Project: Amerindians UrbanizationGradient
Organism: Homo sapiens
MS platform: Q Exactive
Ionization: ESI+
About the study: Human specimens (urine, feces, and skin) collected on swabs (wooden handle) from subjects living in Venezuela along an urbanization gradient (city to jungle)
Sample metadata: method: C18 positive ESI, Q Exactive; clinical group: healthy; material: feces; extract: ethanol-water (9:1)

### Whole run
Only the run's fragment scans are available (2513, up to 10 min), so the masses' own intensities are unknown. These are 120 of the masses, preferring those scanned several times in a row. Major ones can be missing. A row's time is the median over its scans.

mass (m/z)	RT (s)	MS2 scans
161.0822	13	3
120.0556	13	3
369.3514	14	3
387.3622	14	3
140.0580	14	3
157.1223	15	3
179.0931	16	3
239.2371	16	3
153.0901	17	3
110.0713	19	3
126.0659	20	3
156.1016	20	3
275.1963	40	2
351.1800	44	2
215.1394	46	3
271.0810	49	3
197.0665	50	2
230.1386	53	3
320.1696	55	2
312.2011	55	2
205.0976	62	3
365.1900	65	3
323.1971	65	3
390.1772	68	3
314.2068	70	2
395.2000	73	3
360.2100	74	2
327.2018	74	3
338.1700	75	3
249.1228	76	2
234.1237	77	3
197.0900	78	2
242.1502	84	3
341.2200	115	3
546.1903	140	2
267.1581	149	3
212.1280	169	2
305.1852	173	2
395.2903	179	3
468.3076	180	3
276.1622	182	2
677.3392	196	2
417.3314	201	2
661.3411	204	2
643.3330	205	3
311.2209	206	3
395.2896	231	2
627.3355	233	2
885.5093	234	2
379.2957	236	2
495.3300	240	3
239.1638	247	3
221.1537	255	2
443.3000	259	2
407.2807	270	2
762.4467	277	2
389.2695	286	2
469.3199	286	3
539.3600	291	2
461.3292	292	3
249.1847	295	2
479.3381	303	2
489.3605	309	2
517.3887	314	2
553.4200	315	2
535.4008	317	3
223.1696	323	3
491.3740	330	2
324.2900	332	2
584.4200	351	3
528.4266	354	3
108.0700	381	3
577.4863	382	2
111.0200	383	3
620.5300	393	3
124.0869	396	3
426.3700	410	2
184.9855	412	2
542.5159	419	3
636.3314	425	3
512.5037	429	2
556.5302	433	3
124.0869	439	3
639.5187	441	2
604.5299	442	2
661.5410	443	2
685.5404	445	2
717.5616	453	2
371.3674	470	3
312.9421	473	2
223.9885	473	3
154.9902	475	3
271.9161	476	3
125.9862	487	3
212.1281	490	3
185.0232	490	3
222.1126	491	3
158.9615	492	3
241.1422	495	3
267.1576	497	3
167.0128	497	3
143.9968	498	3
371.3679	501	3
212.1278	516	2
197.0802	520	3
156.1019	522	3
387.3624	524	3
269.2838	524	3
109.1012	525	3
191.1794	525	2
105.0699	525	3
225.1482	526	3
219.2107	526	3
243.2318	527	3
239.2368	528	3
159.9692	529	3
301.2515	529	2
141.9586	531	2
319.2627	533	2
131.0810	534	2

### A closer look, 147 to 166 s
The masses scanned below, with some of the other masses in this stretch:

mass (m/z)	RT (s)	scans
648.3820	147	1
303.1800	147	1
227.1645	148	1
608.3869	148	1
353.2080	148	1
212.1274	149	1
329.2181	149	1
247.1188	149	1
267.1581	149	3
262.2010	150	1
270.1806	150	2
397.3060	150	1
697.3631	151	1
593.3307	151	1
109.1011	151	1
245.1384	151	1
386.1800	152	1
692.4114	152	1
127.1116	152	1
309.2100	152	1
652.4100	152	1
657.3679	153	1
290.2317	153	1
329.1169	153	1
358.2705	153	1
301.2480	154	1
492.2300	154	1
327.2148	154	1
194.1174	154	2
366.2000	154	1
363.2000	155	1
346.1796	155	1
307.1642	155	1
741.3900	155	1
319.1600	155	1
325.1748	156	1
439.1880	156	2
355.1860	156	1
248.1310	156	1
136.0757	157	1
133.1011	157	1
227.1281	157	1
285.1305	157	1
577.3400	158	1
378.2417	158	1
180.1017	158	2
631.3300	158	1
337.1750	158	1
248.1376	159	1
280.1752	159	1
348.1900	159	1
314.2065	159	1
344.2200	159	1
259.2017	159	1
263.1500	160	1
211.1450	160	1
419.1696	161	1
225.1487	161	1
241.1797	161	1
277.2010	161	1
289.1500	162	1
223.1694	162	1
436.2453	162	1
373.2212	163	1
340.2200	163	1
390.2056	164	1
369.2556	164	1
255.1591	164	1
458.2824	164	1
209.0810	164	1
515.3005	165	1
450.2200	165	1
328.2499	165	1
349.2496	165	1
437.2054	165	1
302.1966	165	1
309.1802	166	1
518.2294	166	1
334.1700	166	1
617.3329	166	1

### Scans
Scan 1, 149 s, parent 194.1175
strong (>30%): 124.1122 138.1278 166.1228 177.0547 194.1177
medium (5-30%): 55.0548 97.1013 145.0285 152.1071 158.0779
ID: Mass differences fit CO to 166.1228, C2H2O to 152.1071. Tentative composition C11H16NO2+. Estimated probability 0.74.

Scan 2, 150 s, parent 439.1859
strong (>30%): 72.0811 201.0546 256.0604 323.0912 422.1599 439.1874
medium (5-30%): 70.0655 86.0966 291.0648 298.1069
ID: Mass differences fit NH3 to 422.1599. Ion C24H27N2O6+, likely [M+H]+ of C24H26N2O6; structure open. Estimated probability 0.87.

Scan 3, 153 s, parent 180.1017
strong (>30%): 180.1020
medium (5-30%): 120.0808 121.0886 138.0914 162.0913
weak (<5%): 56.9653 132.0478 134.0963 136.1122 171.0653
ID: The ion is C10H14NO2+. Estimated probability 0.96.

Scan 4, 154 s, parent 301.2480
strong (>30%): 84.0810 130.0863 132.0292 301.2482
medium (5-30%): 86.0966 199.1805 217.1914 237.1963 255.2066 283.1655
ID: Mass differences fit C2H6O to 255.2066. [M+H]+ of C16H32N2O3; a weak lead is Lys-C10:0, CCCCCCCCCC(=O)NC(CCCCN)C(=O)O or something close to it. Estimated probability 0.58.
Candidates for C16H32N2O3 [M+H]+, with the chance of each:
Lys-C10:0, CCCCCCCCCC(=O)NC(CCCCN)C(=O)O: 22%
C10:0 N-Acyl Lysine, CCCCCCCCCC(=O)NCCCCC(N)C(=O)O: 3%
not listed: 75%

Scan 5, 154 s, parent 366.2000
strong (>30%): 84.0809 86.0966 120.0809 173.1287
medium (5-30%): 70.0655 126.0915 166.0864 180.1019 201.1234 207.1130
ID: [M+H]+ of C18H27N3O5; a weak lead is Leu-Ser-Phe, CC(C)CC(N)C(=O)NC(CO)C(=O)NC(Cc1ccccc1)C(=O)O or something close to it. Estimated probability 0.52. Class: Polypeptides.

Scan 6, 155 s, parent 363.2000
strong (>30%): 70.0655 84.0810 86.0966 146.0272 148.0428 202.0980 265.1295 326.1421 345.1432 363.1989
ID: Fragments with one fitting formula: 86.0966 C5H12N+, 84.0810 C5H10N+, 70.0655 C4H8N+. Possible markers: 86.0966 (leucine or isoleucine immonium), 84.0810 (lysine or pipecolate immonium), 70.0655 (proline immonium). No confident formula. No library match.

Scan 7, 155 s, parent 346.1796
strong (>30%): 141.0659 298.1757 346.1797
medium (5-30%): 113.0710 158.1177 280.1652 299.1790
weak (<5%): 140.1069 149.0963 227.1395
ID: Mass differences fit CH4S to 298.1757. Tentative composition C15H28N3O4S+. Estimated probability 0.82.

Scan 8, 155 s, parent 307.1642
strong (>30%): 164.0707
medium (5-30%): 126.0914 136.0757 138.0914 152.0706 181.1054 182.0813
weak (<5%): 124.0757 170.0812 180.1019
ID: The ion is C16H23N2O4+. Estimated probability 0.99.

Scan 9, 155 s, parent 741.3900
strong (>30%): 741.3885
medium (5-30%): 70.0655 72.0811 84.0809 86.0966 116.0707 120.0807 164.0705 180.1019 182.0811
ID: Formula only (level 4): C35H56N4O13, [M+H]+.

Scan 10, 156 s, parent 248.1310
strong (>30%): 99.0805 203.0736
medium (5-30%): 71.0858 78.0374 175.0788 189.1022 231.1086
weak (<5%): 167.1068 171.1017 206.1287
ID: Mass differences fit C2H7N to 203.0736. Fragments with one fitting formula: 71.0858 C5H11+. Candidate ion formulas, none certain: C11H22NO3S+, score 0.81. The first would be C11H21NO3S as [M+H]+. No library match.

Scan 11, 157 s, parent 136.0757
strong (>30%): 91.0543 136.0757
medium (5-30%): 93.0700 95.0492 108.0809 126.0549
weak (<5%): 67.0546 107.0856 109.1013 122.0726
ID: The ion is C8H10NO+. Estimated probability 1.00.

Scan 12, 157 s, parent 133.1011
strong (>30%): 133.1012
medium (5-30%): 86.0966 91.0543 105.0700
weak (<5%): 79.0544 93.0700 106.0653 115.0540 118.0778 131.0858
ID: The ion is best explained as C10H13+.

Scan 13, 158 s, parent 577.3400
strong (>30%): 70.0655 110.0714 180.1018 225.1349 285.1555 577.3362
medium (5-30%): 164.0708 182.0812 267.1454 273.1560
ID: Fragments with one fitting formula: 70.0655 C4H8N+. Possible markers: 70.0655 (proline immonium). No confident formula. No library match.

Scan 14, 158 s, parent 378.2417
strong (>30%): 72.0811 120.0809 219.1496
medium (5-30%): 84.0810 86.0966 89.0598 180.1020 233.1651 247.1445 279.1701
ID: [M+H]+ of C20H31N3O4; a weak lead is Phe-Leu-Val, CC(C)CC(NC(=O)C(N)Cc1ccccc1)C(=O)NC(C(=O)O)C(C)C or something close to it. Estimated probability 0.52. Class: Polypeptides.

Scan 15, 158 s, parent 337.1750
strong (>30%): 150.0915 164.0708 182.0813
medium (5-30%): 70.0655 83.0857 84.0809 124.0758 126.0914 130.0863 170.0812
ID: The ion is C17H25N2O5+. Estimated probability 0.99.

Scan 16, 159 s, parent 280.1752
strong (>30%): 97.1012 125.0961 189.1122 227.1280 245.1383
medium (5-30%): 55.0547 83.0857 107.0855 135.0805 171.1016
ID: Level 3: related to MG 9:1;O2, with +H3N (+17.0265 Da). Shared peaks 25, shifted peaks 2. Ion formula C12H26NO6+. The scaffold is a hypothesis.

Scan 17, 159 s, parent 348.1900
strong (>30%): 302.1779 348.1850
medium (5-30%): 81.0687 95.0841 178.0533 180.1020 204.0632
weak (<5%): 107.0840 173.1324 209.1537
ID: Elutes with scan 5, and the two masses fit one molecule, C18H27N3O5, as [M+H]+ there and [M+H-H2O]+ here. Without that clue: Fragments with one fitting formula: 173.1324 C13H17+. No confident formula. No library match.

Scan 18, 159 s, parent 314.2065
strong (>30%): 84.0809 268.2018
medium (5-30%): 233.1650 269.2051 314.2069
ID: Mass differences fit CH2O2 to 268.2018. Tentative composition C15H28N3O4+. Estimated probability 0.61.

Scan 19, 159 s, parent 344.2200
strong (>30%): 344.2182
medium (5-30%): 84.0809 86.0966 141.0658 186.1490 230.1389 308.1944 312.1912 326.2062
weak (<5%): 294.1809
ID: Fragments with one fitting formula: 141.0658 C6H9N2O2+, 86.0966 C5H12N+, 84.0809 C5H10N+. Possible markers: 86.0966 (leucine or isoleucine immonium), 84.0809 (lysine or pipecolate immonium). Candidate ion formulas, none certain: C16H30N3O5+, score 0.46. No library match.

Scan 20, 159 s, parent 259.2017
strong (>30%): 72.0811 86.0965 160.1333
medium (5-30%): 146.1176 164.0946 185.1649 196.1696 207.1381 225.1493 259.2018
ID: Ion C13H27N2O3+, likely [M+H]+ of C13H26N2O3; structure open. Estimated probability 0.96. Class: Carboxylic acids and derivatives.
Candidates for C13H26N2O3 [M+H]+, with the chance of each:
CCOC(=O)C(NC(=O)C(N)C(C)C)C(C)CC (in silico): 13%
not listed: 87%

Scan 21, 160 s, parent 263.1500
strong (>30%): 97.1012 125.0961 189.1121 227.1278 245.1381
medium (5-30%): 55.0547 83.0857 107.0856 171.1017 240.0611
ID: Mass differences fit C6H12O6 to 83.0857. Probably MG 9:1;O2, C12H22O6, as [M+H]+. Estimated probability 0.77.

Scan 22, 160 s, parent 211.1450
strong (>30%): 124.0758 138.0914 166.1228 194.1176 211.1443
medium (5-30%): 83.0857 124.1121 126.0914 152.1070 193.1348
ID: The ion is C11H19N2O2+. Estimated probability 0.98.

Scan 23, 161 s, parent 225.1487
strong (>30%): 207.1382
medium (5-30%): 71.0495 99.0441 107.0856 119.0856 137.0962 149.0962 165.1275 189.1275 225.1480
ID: Ion C13H21O3+, likely [M+H]+ of C13H20O3; structure open. Estimated probability 0.89.

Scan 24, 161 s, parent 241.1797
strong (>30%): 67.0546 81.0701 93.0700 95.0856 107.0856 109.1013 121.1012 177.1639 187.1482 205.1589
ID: The ion is C14H25O3+. Estimated probability 0.99.

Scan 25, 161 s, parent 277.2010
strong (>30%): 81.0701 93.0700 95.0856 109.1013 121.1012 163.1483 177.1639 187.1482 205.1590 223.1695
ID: Ion C14H29O5+, likely [M+H]+ of C14H28O5; structure open. Estimated probability 1.00.

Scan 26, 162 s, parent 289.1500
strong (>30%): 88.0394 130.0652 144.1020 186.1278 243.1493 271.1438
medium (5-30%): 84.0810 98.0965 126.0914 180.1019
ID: Fragments with one fitting formula: 130.0652 C9H8N+, 98.0965 C6H12N+, 88.0394 C3H6NO2+, 84.0810 C5H10N+. Possible markers: 130.0652 (indole methylene), 84.0810 (lysine or pipecolate immonium). No confident formula. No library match.

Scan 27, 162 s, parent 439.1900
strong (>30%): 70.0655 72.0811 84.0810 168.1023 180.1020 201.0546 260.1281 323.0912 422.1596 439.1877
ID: Fragments with one fitting formula: 84.0810 C5H10N+, 72.0811 C4H10N+, 70.0655 C4H8N+. Possible markers: 84.0810 (lysine or pipecolate immonium), 70.0655 (proline immonium). No confident formula. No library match.

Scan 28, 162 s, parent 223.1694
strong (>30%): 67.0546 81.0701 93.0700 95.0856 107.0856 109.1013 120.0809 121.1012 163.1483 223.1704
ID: Precursor ion composition C14H23O2+; no structure assigned.

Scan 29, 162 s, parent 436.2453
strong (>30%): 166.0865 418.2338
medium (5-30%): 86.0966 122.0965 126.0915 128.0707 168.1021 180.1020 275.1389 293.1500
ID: Ion C22H34N3O6+, likely [M+H]+ of C22H33N3O6; structure open. Estimated probability 0.92.

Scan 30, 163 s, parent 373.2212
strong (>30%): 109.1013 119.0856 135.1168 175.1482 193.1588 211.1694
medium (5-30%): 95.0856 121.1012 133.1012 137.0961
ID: Level 2: C19H32O7 | [M+H]+ | CC1=C(CCC(C)OC2OC(CO)C(O)C(O)C2O)C(C)(C)CC(=O)C1 Ambiguous: 3,5,5-Trimethyl-4-[3-(beta-D-glucopyranosyloxy)butyl]-2-cyclohexene-1-one (CC1=CC(=O)CC(C)(C)C1CCC(C)OC1OC(CO)C(O)C(O)C1O) fits too.

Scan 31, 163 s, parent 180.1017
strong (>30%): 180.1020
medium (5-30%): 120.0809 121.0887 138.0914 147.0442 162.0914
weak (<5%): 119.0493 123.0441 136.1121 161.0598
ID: The ion is C10H14NO2+. Estimated probability 0.98.

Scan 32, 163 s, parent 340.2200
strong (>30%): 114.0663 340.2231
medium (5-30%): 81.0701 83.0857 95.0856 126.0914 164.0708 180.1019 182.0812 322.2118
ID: Fragments with one fitting formula: 95.0856 C7H11+, 83.0857 C6H11+, 81.0701 C6H9+. No confident formula. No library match.

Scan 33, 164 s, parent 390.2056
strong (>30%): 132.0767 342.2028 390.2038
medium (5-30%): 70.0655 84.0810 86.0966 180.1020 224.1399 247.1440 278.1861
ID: Mass differences fit CH4S to 342.2028. Fragments with one fitting formula: 86.0966 C5H12N+, 84.0810 C5H10N+, 70.0655 C4H8N+. Possible markers: 86.0966 (leucine or isoleucine immonium), 84.0810 (lysine or pipecolate immonium), 70.0655 (proline immonium). Candidate ion formulas, none certain: C17H32N3O5S+, score 0.12. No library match.

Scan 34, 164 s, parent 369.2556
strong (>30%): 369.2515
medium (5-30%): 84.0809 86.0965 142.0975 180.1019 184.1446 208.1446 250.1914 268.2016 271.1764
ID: Fragments with one fitting formula: 86.0965 C5H12N+, 84.0809 C5H10N+. Possible markers: 86.0965 (leucine or isoleucine immonium), 84.0809 (lysine or pipecolate immonium). No confident formula. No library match.

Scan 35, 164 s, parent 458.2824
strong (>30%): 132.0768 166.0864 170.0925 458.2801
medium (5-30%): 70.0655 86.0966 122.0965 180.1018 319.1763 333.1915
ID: Fragments with one fitting formula: 122.0965 C8H12N+, 86.0966 C5H12N+, 70.0655 C4H8N+. Possible markers: 86.0966 (leucine or isoleucine immonium), 70.0655 (proline immonium). No confident formula. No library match.

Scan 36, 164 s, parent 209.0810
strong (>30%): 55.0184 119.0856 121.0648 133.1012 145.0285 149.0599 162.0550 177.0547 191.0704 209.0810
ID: The ion is C11H13O4+. Estimated probability 1.00.

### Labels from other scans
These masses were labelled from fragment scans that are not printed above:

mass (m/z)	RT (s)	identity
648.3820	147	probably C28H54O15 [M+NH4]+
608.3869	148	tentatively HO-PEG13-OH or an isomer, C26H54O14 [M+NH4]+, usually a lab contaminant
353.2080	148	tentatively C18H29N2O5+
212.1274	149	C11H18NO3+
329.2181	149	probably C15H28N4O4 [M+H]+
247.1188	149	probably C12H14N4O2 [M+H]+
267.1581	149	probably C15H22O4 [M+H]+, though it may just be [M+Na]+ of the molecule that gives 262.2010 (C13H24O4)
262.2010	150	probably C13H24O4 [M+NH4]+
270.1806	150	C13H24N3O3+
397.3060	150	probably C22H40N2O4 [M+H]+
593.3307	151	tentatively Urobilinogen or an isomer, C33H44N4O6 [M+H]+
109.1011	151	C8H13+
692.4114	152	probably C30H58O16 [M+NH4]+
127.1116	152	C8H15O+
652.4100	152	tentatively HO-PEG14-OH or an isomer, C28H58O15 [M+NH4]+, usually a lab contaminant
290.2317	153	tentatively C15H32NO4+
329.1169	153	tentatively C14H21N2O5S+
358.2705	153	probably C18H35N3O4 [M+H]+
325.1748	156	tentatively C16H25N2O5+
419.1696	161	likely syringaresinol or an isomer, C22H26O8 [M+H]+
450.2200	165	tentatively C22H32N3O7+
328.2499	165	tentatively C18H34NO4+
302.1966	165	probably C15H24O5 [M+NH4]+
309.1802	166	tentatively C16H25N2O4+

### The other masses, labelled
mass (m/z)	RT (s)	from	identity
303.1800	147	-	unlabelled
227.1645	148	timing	probably [M+H-H2O]+ of the molecule that gives 262.2010 (C13H24O4)
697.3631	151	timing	probably [M+Na]+ of the molecule that gives 692.4114 (C30H58O16)
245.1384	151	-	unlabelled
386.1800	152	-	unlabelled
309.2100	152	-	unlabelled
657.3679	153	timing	probably [M+Na]+ of the molecule that gives 652.4100 (tentatively HO-PEG14-OH or an isomer), usually a lab contaminant
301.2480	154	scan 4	tentatively Lys-C10:0 or an isomer, C16H32N2O3 [M+H]+
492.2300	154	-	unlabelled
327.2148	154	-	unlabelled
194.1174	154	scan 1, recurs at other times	tentatively C11H16NO2+ (perhaps background, or a peak's tail)
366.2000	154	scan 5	tentatively Leu-Ser-Phe or an isomer, C18H27N3O5 [M+H]+
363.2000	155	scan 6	unlabelled
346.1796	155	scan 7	tentatively C15H28N3O4S+
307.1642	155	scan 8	C16H23N2O4+
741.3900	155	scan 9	probably C35H56N4O13 [M+H]+
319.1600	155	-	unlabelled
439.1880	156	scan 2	probably C24H26N2O6 [M+H]+
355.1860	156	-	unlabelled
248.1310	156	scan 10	unlabelled
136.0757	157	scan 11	C8H10NO+
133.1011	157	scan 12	C10H13+
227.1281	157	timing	probably [M+H-2H2O]+ of the molecule that gives 263.1500 (likely MG 9:1;O2)
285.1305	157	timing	probably [M+Na]+ of the molecule that gives 263.1500 (likely MG 9:1;O2)
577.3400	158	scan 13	unlabelled
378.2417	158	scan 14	tentatively Phe-Leu-Val or an isomer, C20H31N3O4 [M+H]+
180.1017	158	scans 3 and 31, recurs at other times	C10H14NO2+ (perhaps background, or a peak's tail)
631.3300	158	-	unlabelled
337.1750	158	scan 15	C17H25N2O5+
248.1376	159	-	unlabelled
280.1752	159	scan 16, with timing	probably [M+NH4]+ of the molecule that gives 263.1500 (likely MG 9:1;O2)
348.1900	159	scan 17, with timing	probably [M+H-H2O]+ of the molecule that gives 366.2000 (tentatively Leu-Ser-Phe or an isomer)
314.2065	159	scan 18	tentatively C15H28N3O4+
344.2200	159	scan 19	unlabelled
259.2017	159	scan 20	probably C13H26N2O3 [M+H]+
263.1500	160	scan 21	likely MG 9:1;O2, C12H22O6 [M+H]+
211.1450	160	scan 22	C11H19N2O2+
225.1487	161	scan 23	probably C13H20O3 [M+H]+
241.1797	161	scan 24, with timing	probably [M+H-2H2O]+ of the molecule that gives 277.2010 (C14H28O5)
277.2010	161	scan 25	probably C14H28O5 [M+H]+
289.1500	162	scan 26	unlabelled
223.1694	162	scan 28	C14H23O2+
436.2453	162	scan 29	probably C22H33N3O6 [M+H]+
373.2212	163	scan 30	putatively CC1=C(CCC(C)OC2OC(CO)C(O)C(O)C2O)C(C)(C)CC(=O)C1 or an isomer, C19H32O7 [M+H]+
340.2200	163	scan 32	unlabelled
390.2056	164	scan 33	unlabelled
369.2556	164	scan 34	unlabelled
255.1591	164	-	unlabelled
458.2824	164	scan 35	unlabelled
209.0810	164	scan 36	C11H13O4+
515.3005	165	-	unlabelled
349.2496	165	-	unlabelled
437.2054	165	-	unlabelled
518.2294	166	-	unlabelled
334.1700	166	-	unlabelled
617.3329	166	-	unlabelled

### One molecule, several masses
- At 150 s, 2 masses probably come from one molecule, C13H24O4: 262.2010 [M+NH4]+ and 227.1645 [M+H-H2O]+.
- At 152 s, 2 masses probably come from one molecule, C30H58O16: 692.4114 [M+NH4]+ and 697.3631 [M+Na]+.
- At 152 s, 2 masses probably come from one molecule, tentatively HO-PEG14-OH or an isomer (C28H58O15), usually a lab contaminant: 652.4100 [M+NH4]+ and 657.3679 [M+Na]+.
- At 154 s, 2 masses probably come from one molecule, tentatively Leu-Ser-Phe or an isomer (C18H27N3O5): 366.2000 [M+H]+ and 348.1900 [M+H-H2O]+.
- At 160 s, 4 masses probably come from one molecule, likely MG 9:1;O2 (C12H22O6): 263.1500 [M+H]+, 285.1305 [M+Na]+, 280.1752 [M+NH4]+ and 227.1281 [M+H-2H2O]+.
- At 161 s, 2 masses probably come from one molecule, C14H28O5: 277.2010 [M+H]+ and 241.1797 [M+H-2H2O]+.